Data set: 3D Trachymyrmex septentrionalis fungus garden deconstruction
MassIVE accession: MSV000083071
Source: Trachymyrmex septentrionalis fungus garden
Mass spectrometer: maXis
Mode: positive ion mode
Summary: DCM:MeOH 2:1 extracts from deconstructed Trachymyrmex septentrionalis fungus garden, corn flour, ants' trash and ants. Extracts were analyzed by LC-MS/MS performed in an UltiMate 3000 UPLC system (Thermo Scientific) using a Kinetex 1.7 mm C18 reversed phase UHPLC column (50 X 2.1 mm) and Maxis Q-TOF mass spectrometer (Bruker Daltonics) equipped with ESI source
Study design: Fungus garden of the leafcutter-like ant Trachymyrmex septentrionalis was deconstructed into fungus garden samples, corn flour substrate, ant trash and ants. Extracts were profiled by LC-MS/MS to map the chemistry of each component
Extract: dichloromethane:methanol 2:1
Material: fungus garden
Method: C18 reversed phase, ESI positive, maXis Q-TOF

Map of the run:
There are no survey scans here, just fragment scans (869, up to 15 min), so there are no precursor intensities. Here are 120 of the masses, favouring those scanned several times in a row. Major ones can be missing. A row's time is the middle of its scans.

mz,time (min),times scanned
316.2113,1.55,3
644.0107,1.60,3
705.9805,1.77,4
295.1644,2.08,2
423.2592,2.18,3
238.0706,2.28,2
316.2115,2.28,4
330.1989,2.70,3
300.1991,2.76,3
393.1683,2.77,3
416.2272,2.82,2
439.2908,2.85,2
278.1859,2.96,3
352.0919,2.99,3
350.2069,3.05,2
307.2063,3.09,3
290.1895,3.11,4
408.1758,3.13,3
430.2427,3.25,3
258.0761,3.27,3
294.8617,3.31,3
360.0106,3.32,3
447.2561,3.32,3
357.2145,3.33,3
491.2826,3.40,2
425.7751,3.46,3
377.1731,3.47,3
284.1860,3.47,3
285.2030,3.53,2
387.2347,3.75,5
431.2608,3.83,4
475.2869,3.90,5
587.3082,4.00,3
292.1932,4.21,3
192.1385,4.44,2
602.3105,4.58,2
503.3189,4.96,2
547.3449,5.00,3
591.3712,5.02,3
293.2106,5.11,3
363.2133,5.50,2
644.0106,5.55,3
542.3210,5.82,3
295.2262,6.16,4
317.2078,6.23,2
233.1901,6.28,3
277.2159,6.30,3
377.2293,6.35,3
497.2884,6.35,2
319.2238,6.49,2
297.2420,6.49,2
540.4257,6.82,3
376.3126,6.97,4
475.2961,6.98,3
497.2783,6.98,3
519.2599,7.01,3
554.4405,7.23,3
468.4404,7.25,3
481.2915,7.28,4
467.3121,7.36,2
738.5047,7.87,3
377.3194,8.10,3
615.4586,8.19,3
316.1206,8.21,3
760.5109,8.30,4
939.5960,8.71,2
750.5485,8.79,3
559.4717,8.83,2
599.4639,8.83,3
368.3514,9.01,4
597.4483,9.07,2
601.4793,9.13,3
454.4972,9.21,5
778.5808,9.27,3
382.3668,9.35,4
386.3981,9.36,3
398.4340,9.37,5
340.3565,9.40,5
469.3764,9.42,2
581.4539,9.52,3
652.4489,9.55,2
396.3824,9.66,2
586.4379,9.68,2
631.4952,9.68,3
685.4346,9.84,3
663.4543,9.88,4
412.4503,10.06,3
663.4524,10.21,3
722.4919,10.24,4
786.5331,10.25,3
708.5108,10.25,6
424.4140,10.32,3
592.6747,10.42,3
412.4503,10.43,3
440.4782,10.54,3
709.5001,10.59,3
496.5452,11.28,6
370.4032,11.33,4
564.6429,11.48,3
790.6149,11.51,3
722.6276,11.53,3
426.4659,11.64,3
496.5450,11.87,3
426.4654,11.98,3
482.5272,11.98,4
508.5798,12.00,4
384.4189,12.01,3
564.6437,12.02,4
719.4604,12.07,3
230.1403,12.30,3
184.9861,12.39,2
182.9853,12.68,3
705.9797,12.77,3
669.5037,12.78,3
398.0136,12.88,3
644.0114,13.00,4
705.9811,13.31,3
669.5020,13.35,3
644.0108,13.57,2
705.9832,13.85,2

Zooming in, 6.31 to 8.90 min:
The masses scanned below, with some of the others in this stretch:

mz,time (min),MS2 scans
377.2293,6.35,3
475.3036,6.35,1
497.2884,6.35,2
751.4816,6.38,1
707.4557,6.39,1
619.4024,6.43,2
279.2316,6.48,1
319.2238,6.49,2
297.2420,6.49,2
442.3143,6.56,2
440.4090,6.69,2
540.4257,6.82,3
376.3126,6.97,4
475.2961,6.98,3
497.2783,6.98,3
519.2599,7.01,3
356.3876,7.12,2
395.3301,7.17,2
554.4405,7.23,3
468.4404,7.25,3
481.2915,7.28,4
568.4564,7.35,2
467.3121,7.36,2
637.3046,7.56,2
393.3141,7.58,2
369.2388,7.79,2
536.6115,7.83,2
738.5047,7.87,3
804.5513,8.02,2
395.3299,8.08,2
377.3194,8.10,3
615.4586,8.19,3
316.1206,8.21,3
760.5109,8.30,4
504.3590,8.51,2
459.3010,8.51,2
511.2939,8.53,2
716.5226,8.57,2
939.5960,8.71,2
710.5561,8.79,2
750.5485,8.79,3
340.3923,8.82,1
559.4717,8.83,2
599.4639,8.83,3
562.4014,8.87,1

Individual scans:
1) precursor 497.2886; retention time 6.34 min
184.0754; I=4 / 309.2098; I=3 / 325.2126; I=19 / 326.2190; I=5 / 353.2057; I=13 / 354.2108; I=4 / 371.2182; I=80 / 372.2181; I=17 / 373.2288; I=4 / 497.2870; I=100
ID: Ion formula probably C28H42NaO6+. Another ion of the same compound would help confirm this. Estimated probability 0.78.
Fragment ions: 371.2182 C21H32NaO4+; 497.2870 C28H42NaO6+ precursor

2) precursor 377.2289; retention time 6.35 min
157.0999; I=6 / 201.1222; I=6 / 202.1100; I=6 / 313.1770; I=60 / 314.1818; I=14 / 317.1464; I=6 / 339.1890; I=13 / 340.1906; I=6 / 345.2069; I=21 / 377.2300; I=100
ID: Ion formula probably C20H34NaO5+. A better scan would help confirm this. Estimated probability 0.80.
Fragment ions: 345.2069 C19H30NaO4+ loss of CH4O; 377.2300 C20H34NaO5+ precursor

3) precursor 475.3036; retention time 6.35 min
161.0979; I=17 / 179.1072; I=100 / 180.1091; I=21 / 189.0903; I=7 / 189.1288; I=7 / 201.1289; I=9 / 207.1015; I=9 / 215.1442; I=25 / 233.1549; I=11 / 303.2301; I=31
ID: Ion formula probably C28H43O6+. Estimated probability 0.80.
Fragment ions: 179.1072 C11H15O2+; 189.1288 C13H17O+; 201.1289 C14H17O+; 207.1015 C12H15O3+; 215.1442 C15H19O+; 233.1549 C15H21O2+

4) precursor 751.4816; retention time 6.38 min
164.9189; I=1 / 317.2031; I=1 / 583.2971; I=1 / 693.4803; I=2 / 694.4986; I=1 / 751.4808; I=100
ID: Likely formula C36H72O14 ([M+Na]+, ion C36H72NaO14+). A better scan would help confirm this. Estimated probability 0.72.
Fragment ions: 583.2971 C24H48NaO14+; 751.4808 C36H72NaO14+ precursor
Candidates for C36H72O14 [M+Na]+, with the chance of each: CCCCCCCCCCCCOCCOCCOCCOCCOCCOCCOCCOCCOCCOCCOCCOCC(=O)O: 0.36; not listed: 0.64

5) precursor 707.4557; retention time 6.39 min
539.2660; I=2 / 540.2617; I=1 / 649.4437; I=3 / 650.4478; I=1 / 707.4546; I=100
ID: Ion formula probably C34H68NaO13+.

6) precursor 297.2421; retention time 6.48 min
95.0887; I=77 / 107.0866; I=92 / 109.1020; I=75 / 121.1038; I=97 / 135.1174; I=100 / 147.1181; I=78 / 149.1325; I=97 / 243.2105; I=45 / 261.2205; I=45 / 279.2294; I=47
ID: Ion formula C18H33O3+; adduct and structure open. Estimated probability 1.00.
Fragment ions: 107.0866 C8H11+; 109.1020 C8H13+; 135.1174 C10H15+; 147.1181 C11H15+; 149.1325 C11H17+; 243.2105 C18H27+ loss of 3 H2O; 261.2205 C18H29O+ loss of 2 H2O

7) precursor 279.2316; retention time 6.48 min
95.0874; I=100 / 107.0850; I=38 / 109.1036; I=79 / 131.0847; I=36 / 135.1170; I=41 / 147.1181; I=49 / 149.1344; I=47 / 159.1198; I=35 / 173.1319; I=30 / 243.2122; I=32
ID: Ion formula C18H31O2+; adduct and structure open. Some main peaks are unassigned, so the spectrum may be mixed.

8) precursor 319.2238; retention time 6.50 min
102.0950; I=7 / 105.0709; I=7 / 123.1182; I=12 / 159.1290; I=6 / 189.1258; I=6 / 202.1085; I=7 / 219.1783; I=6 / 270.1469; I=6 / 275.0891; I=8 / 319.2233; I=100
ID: Ion formula C18H32NaO3+; adduct and structure open. Another ion of the same compound would help confirm this.

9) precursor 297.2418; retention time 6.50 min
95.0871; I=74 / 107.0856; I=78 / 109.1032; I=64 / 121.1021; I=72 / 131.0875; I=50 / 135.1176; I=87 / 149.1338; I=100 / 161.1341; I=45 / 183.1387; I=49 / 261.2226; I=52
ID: A weak lead: FA 18:2;O, C18H32O3, [M+H]+. A better scan would help confirm this. Estimated probability 0.52.
Fragment ions: 107.0856 C8H11+; 121.1021 C9H13+; 135.1176 C10H15+; 149.1338 C11H17+; 161.1341 C12H17+; 183.1387 C11H19O2+; 261.2226 C18H29O+ loss of 2 H2O

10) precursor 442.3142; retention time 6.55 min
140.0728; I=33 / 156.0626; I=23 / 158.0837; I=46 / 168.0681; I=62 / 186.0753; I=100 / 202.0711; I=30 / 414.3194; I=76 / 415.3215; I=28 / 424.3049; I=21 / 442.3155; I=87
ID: Ion formula probably C24H44NO6+. A better scan would help confirm this.

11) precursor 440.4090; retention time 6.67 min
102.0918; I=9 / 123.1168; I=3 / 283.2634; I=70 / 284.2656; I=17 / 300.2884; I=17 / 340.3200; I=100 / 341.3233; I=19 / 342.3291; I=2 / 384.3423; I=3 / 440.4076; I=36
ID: Likely formula C27H53NO3 ([M+H]+, ion C27H54NO3+). Estimated probability 0.93.
Fragment ions: 102.0918 C5H12NO+; 283.2634 C18H35O2+; 340.3200 C21H42NO2+; 440.4076 C27H54NO3+ precursor
Candidates for C27H53NO3 [M+H]+, with the chance of each: CCCCCCCCCCCCCCCC(=O)OCCN1C(C)(C)CC(O)CC1(C)C (in silico): 0.20; not listed: 0.80

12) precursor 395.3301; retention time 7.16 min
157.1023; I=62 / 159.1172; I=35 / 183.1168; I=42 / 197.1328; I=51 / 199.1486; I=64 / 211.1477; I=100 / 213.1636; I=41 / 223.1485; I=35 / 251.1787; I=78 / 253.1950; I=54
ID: Ion formula C28H43O+; adduct and structure open. Estimated probability 1.00.
Fragment ions: 157.1023 C12H13+; 159.1172 C12H15+; 183.1168 C14H15+; 197.1328 C15H17+; 199.1486 C15H19+; 211.1477 C16H19+; 213.1636 C16H21+; 223.1485 C17H19+; 251.1787 C19H23+; 253.1950 C19H25+

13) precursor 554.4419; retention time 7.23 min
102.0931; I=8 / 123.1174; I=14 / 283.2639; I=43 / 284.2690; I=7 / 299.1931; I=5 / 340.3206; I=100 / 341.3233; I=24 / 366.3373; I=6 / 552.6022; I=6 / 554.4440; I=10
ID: Ion formula C32H60NO6+; adduct and structure open. Estimated probability 0.96.
Fragment ions: 123.1174 C9H15+; 283.2639 C18H35O2+; 340.3206 C21H42NO2+; 366.3373 C23H44NO2+; 554.4440 C32H60NO6+ precursor

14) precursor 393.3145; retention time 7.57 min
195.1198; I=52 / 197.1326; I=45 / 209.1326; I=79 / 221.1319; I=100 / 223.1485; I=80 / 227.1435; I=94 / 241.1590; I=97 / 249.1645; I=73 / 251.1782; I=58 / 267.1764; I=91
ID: Ion formula probably C28H41O+. Estimated probability 0.80.
Fragment ions: 197.1326 C15H17+; 209.1326 C16H17+; 221.1319 C17H17+; 223.1485 C17H19+; 227.1435 C16H19O+; 241.1590 C17H21O+; 249.1645 C19H21+; 267.1764 C19H23O+

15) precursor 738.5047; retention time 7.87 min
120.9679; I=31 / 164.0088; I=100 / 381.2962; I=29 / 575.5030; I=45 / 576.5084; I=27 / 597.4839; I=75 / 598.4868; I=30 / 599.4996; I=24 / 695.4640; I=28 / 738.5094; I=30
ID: Likely formula C39H74NO8P ([M+Na]+, ion C39H74NNaO8P+). Estimated probability 0.96. Likely class: Glycerophospholipids.
Fragment ions: 120.9679 C2H2O4P+; 164.0088 C2H8NNaO4P+; 597.4839 C37H66NaO4+; 599.4996 C37H68NaO4+; 695.4640 C37H69NaO8P+ loss of C2H5N; 738.5094 C39H74NNaO8P+ precursor

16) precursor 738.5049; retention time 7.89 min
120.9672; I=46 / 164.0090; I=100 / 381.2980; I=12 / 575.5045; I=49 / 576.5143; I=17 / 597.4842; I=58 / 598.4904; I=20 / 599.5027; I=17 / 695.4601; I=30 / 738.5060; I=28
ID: Ion formula C39H74NNaO8P+; adduct and structure open. Estimated probability 0.98.
Fragment ions: 164.0090 C2H8NNaO4P+; 381.2980 C21H42NaO4+; 597.4842 C37H66NaO4+; 599.5027 C37H68NaO4+; 695.4601 C37H69NaO8P+ loss of C2H5N; 738.5060 C39H74NNaO8P+ precursor

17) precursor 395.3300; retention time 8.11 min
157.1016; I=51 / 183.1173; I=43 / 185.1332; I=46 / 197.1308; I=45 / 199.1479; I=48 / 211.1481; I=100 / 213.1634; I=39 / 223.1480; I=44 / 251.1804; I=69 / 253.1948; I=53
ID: Ion formula C28H43O+; adduct and structure open. Estimated probability 1.00.
Fragment ions: 157.1016 C12H13+; 183.1173 C14H15+; 185.1332 C14H17+; 199.1479 C15H19+; 211.1481 C16H19+; 213.1634 C16H21+; 223.1480 C17H19+; 251.1804 C19H23+; 253.1948 C19H25+
Candidates, with the chance of each: Cerevisterol, CC(C)C(C)C=CC(C)C1CCC2C3=CC(O)C4(O)CC(O)CCC4(C)C3CCC21C as [M+H-2H2O]+: 0.21; ergosta-5,7,22,24(28)-tetraen-3beta-ol, C=C(C=CC(C)C1CCC2C3=CC=C4CC(O)CCC4(C)C3CCC21C)C(C)C as [M+H]+: 0.14; 2beta,3beta,12alpha-trihydroxyergosta-7,22-diene, CC(C)C(C)C=CC(C)C1CCC2C3=CCC4CC(O)C(O)CC4(C)C3CC(O)C21C as [M+H-2H2O]+: 0.06; not listed: 0.59

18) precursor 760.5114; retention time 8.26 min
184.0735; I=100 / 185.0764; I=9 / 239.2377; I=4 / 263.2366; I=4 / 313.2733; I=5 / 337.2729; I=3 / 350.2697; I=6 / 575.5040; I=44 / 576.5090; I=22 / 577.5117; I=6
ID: phosphatidylserine; PS 34:2; C40H74NO10P; [M+H]+.
Fragment ions: 239.2377 C16H31O+; 263.2366 C18H31O+; 313.2733 C19H37O3+; 350.2697 C21H36NO3+; 575.5040 C37H67O4+

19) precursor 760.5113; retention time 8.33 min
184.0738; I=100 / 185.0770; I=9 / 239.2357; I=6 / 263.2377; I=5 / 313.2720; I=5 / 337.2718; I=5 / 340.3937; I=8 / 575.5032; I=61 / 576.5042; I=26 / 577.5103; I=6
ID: Level 3: PS 34:2 | C40H74NO10P | [M+H]+. Sum composition; the individual chains are not resolved.
Fragment ions: 263.2377 C18H31O+; 340.3937 C23H50N+; 575.5032 C37H67O4+

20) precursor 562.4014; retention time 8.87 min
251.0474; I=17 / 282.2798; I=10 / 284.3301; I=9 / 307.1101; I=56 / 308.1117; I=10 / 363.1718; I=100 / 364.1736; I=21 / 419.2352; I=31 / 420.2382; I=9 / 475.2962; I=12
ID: Ranked ion formulas (unconfirmed): C33H57NO4P+ 0.13.

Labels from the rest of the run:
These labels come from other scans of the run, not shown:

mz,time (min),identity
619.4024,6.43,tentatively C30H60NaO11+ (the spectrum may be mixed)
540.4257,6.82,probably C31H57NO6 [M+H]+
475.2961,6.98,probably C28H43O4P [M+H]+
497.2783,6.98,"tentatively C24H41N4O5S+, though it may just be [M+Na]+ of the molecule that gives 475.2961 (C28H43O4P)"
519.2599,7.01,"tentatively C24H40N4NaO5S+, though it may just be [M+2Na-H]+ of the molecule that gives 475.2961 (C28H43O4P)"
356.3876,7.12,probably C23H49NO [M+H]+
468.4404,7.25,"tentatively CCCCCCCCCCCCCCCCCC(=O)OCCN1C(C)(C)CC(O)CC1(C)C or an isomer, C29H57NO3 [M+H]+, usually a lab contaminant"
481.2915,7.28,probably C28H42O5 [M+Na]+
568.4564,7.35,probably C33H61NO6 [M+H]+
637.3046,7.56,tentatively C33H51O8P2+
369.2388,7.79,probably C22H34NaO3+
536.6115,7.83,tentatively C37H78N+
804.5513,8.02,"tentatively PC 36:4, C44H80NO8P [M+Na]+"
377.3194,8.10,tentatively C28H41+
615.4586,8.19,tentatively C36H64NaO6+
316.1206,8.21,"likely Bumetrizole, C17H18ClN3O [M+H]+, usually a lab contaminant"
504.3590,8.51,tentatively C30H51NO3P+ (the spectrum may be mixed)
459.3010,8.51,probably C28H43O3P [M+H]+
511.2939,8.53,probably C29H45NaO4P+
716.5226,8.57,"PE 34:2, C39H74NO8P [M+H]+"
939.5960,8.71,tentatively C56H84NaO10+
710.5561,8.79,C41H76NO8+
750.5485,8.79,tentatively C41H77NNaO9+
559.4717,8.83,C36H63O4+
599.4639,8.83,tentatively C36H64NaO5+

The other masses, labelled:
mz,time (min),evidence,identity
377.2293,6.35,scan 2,tentatively C20H34NaO5+
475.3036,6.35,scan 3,tentatively C28H43O6+
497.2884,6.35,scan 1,tentatively C28H42NaO6+
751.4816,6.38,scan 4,probably C36H72O14 [M+Na]+
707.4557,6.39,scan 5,tentatively C34H68NaO13+
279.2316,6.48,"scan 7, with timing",probably [M+H-H2O]+ of the molecule that gives 297.2420 (tentatively FA 18:2;O)
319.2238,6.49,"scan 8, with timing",probably [M+Na]+ of the molecule that gives 297.2420 (tentatively FA 18:2;O)
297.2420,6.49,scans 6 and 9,"tentatively FA 18:2;O, C18H32O3 [M+H]+"
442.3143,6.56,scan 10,tentatively C24H44NO6+
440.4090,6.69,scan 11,probably C27H53NO3 [M+H]+
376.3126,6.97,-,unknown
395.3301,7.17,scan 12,C28H43O+
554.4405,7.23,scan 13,C32H60NO6+
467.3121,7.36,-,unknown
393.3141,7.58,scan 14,tentatively C28H41O+
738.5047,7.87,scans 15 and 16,probably C39H74NO8P [M+Na]+
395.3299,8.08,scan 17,C28H43O+
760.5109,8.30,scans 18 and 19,"PS 34:2, C40H74NO10P [M+H]+"
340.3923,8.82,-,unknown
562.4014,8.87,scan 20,unknown

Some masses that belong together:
- At 6.49 min, 3 masses probably come from one molecule, tentatively FA 18:2;O (C18H32O3): 297.2420 [M+H]+, 319.2238 [M+Na]+ and 279.2316 [M+H-H2O]+.